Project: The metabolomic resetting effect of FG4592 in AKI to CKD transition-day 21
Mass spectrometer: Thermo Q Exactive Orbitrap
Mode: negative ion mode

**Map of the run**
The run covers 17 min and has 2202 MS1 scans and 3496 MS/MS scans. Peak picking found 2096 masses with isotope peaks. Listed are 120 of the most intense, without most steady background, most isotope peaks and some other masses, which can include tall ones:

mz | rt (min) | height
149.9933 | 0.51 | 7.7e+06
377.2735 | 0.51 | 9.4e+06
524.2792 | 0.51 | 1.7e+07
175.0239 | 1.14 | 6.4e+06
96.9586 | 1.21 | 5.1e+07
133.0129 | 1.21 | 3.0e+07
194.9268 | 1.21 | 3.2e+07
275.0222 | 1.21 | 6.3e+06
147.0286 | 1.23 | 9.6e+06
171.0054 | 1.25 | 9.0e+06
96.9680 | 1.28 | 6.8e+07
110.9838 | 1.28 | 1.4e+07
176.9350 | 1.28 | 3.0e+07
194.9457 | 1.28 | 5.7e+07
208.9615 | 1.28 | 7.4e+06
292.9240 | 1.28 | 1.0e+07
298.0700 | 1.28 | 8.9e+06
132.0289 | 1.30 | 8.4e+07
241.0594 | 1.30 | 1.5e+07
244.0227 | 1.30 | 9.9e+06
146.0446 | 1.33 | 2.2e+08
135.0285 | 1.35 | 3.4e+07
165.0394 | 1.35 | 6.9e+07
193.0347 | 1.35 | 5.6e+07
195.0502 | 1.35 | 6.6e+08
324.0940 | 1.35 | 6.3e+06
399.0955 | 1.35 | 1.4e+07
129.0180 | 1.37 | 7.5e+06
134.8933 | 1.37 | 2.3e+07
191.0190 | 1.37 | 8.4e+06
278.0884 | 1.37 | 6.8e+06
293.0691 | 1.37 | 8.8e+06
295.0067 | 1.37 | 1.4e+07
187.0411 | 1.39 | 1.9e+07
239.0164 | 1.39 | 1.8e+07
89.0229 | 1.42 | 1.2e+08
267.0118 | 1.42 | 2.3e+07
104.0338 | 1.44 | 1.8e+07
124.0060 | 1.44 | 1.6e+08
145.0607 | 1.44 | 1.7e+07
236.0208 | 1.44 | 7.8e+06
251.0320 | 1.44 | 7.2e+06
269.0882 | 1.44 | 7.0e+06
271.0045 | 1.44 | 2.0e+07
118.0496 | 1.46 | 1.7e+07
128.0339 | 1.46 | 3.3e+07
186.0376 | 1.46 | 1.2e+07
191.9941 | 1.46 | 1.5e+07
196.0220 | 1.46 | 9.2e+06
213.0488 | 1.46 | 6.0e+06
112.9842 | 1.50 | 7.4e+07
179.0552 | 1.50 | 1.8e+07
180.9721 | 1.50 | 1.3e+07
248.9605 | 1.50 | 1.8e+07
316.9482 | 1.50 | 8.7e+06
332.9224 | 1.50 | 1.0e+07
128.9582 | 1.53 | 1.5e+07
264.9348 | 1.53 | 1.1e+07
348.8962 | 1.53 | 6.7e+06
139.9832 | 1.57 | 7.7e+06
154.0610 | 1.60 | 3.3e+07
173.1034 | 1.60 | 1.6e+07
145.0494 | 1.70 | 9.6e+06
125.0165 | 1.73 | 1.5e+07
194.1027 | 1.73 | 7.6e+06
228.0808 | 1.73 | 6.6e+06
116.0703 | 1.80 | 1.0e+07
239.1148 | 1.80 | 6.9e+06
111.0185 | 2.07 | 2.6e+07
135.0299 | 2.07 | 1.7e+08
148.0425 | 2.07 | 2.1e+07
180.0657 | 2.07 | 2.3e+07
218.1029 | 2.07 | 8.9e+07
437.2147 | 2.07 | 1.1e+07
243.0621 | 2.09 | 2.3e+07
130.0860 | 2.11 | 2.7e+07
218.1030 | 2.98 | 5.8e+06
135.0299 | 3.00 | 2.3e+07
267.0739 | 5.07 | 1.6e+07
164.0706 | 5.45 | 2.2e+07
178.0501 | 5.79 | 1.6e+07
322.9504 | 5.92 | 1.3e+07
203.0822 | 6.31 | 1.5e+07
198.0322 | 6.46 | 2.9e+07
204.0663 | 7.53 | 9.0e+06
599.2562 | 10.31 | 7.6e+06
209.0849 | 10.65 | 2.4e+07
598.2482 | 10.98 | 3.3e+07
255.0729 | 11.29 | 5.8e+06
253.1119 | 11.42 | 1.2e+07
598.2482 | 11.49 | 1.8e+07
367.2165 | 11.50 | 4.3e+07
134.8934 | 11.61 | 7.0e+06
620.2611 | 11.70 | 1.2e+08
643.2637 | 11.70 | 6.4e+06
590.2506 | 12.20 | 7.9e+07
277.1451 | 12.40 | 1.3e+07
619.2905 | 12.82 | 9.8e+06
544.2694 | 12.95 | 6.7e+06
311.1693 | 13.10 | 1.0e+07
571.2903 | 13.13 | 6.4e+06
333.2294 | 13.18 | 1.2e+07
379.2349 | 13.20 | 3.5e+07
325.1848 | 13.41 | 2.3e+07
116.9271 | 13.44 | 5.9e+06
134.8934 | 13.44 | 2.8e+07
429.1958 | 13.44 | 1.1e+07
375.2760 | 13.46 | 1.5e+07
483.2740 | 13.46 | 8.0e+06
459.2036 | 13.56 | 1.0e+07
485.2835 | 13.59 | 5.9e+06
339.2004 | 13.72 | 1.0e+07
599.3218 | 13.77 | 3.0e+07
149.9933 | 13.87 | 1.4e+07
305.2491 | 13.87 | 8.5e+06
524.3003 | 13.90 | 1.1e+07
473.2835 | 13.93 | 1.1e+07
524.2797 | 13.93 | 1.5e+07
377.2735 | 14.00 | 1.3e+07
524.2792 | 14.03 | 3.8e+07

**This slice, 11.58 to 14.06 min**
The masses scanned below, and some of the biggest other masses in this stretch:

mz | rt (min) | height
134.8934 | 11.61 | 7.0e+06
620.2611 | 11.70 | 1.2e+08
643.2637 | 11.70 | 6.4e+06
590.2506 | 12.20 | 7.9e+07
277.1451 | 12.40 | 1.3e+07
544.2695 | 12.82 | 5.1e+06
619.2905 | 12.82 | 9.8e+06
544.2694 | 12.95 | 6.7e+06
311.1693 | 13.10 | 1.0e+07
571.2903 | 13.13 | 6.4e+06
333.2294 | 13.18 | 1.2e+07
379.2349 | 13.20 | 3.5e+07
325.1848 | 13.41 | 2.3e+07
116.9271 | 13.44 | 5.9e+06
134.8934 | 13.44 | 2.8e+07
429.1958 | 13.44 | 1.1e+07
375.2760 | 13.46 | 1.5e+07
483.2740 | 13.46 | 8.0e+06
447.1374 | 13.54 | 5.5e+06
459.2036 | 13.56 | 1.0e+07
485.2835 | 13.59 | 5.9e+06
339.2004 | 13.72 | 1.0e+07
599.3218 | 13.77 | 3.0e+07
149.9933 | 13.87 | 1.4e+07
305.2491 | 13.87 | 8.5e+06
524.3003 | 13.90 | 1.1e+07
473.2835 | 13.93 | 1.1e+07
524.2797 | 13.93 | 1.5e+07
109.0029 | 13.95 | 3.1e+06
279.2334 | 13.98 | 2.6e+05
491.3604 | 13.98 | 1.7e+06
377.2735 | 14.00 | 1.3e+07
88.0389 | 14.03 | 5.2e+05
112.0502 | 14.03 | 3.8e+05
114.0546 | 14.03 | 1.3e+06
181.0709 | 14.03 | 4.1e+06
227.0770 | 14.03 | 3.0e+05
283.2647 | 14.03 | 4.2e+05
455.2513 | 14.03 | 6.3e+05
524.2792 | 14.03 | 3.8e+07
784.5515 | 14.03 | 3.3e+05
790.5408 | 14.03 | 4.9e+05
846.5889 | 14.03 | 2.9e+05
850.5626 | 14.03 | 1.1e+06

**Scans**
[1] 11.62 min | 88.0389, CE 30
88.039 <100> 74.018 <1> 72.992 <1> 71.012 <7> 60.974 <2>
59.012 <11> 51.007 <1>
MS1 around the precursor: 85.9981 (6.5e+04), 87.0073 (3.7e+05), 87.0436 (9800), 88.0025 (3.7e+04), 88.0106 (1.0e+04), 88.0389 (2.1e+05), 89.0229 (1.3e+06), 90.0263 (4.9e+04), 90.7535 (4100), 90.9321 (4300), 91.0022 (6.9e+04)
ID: Losses from the precursor: NH3 to 71.012. Tentative formulas, best first: C3H6NO2- 0.84. The first would be C3H7NO2 as [M-H]-. Assuming C3H6NO2-: fragment formulas: 71.012 C3H3O2-, 59.012 C2H3O2-. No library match.

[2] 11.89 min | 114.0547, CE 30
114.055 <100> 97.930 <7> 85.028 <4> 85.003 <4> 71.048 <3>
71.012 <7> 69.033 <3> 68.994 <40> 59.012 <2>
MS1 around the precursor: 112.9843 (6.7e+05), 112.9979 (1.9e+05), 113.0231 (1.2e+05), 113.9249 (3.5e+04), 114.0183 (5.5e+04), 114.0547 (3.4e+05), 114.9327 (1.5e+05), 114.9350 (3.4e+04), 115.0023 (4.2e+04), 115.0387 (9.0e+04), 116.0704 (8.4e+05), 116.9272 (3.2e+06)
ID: Fragment formulas: 85.028 C4H5O2-, 71.048 C4H7O-, 71.012 C3H3O2-. The ion is C5H8NO2-.

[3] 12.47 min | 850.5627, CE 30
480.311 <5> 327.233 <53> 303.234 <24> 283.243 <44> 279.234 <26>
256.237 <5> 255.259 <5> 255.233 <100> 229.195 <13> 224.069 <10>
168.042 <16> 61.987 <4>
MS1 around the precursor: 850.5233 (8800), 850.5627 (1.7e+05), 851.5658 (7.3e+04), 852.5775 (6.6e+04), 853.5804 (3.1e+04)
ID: Fragment formulas: 327.233 C22H31O2-, 283.243 C21H31-, 255.233 C16H31O2-. Likely the lipid PC 38:6 (C46H80NO8P, [M+HCOO]-). (p = 0.90)

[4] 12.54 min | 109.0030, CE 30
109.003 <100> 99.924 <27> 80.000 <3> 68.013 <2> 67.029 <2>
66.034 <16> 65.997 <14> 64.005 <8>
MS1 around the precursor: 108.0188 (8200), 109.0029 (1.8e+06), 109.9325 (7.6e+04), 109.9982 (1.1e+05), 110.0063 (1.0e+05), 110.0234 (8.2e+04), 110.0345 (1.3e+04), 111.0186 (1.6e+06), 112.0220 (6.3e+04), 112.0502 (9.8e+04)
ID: Losses from the precursor: HNCO to 65.997. No formula scored well. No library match.

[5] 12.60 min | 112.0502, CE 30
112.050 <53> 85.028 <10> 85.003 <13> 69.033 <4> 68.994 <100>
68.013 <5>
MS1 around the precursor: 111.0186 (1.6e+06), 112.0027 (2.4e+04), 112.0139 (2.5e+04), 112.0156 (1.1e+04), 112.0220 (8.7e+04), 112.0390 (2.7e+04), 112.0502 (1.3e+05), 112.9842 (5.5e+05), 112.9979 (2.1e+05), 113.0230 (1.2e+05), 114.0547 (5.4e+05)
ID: Best ion formula, uncertain: C4H6N3O-. The spectrum may be mixed.

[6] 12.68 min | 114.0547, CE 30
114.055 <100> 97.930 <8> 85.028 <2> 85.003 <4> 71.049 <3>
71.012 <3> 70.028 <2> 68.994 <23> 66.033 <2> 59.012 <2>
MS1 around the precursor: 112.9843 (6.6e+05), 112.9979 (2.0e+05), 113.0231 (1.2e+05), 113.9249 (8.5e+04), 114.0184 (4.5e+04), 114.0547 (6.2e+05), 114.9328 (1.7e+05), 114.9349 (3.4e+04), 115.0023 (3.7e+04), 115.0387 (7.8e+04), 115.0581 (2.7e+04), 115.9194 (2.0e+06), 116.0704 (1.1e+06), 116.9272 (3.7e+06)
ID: Losses from the precursor: HNCO to 71.049. The ion is C5H8NO2-.

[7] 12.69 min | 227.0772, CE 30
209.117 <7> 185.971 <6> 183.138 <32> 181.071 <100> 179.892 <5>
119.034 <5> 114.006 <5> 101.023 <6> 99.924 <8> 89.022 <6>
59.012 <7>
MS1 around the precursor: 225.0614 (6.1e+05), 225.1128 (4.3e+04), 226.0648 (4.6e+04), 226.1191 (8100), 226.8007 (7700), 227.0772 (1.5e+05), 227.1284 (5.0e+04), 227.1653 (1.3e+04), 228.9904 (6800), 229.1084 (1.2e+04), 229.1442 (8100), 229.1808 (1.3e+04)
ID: Peaks explained: 181.071 C6H13O6-, 101.023 C4H5O3-, 89.022 C3H5O3-, 59.012 C2H3O2-. The ion is C7H15O8-. (p = 0.98) Class: Organooxygen compounds.

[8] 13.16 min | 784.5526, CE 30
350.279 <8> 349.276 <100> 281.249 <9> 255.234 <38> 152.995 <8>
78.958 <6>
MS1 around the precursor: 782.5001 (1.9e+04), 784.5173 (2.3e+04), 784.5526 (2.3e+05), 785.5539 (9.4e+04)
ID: Tentatively the lipid PE 38:3;O (C43H80NO9P, [M-H]-). (p = 0.54)

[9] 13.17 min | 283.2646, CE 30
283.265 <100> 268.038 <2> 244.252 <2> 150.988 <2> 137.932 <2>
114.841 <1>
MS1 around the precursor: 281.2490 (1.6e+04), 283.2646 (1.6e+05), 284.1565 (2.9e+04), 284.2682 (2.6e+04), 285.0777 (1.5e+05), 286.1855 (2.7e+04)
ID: Best ion formula, uncertain: C18H35O2-. May be an in-source fragment.

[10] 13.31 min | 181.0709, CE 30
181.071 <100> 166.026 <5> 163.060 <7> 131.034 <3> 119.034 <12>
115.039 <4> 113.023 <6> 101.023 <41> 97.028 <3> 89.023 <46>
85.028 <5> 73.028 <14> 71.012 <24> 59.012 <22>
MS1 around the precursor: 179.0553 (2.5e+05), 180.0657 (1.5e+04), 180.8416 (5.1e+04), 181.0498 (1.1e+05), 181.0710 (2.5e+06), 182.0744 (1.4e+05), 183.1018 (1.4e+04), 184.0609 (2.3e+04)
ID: Tentative: Mannitol (C6H14O6, [M-H]-), OCC(O)C(O)C(O)C(O)CO, or a close isomer. Compound class: Organooxygen compounds.

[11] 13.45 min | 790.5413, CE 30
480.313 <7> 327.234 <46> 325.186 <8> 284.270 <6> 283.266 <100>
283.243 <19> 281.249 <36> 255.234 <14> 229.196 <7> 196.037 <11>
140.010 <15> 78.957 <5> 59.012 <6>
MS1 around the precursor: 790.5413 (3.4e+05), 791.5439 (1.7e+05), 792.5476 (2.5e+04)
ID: The ion is C45H77NO8P-.

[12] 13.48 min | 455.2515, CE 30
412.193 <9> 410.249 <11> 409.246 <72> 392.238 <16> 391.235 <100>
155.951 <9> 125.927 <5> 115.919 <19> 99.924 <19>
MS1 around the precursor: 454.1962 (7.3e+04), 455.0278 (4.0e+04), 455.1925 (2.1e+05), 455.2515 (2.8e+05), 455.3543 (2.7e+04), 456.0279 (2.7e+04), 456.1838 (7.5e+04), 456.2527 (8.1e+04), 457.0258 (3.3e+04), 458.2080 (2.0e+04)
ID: Losses from the precursor: CH2O2 to 409.246, CH2O2 + H2O to 391.235. Tentative formulas, best first: C26H35N2O5- 0.53. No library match. The spectrum may be mixed.

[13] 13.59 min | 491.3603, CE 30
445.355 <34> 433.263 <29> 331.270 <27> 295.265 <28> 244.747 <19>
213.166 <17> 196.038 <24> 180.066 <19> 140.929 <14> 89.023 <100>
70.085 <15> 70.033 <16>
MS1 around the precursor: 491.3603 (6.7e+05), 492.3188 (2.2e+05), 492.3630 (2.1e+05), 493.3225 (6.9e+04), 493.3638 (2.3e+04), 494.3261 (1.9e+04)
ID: Losses from the precursor: CH2O2 to 445.355. Low-mass fragments fit 89.023 C3H5O3-. Commonly read as 89.023 (lactate), though other structures fit. No formula scored well. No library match.

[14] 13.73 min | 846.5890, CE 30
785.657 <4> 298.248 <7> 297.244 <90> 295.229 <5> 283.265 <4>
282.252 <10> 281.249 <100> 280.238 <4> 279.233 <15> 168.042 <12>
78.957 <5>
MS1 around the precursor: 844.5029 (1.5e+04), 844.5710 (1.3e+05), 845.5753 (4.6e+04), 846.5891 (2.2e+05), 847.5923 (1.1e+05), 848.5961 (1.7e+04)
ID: C45H85NO11P-; most likely C44H84NO9P as [M+HCOO]-. No structure assigned. (p = 0.87) Class: Glycerophospholipids. This scan alone may not settle the call.

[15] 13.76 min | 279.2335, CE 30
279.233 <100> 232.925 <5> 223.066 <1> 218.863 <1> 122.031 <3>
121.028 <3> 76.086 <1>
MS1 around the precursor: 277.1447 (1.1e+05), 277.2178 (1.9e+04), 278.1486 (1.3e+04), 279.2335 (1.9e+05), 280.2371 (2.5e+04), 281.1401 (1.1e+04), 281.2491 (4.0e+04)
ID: Elutes with scan 14, whose fragments include this mass, so it may be a piece broken off in the ion source. Without that clue: The ion is C18H31O2-. This scan alone may not settle the call.

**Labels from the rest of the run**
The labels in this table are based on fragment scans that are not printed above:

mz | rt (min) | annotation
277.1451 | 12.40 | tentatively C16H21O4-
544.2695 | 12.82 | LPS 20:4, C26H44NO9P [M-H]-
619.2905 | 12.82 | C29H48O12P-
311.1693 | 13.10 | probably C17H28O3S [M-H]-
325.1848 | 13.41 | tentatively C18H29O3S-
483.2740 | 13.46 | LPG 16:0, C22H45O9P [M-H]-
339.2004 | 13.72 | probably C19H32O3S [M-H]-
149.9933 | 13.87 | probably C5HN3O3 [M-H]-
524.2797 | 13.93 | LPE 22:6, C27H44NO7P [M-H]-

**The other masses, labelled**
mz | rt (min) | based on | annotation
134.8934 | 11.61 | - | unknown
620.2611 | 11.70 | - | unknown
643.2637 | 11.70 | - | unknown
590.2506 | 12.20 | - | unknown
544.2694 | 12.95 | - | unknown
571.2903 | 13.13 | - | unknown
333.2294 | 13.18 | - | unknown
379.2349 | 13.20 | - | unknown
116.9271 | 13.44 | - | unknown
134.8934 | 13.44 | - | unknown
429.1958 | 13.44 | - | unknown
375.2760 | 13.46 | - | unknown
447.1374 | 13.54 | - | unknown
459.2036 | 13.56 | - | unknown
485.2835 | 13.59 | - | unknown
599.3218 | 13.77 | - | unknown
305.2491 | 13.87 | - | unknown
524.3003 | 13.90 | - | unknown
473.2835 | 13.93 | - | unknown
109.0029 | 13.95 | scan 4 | unknown
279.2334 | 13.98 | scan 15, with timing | C18H31O2-, probably an in-source fragment of the molecule that gives 846.5889 (C44H84NO9P)
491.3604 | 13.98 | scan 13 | unknown
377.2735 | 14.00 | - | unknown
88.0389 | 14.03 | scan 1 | unknown
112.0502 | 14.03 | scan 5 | tentatively C4H6N3O- (the spectrum may be mixed)
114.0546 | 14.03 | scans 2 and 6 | probably C5H8NO2-
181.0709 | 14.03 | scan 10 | tentatively Mannitol or an isomer, C6H14O6 [M-H]-
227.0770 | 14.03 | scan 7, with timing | probably [M+HCOO]- of the molecule that gives 181.0709 (tentatively Mannitol or an isomer)
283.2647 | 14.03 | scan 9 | tentatively C18H35O2-
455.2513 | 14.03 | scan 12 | unknown
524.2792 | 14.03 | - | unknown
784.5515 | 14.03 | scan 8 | tentatively PE 38:3;O, C43H80NO9P [M-H]-
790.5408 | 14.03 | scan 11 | probably C45H77NO8P-
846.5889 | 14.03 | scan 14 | probably C44H84NO9P [M+HCOO]-
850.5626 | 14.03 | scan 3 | likely PC 38:6, C46H80NO8P [M+HCOO]-

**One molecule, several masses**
- At 14.03 min, 2 masses probably come from one molecule, tentatively Mannitol or an isomer (C6H14O6): 181.0709 [M-H]- and 227.0770 [M+HCOO]-.
- At 14.03 min, 2 masses probably come from one molecule, C44H84NO9P: 846.5889 [M+HCOO]- and 279.2334 fragment.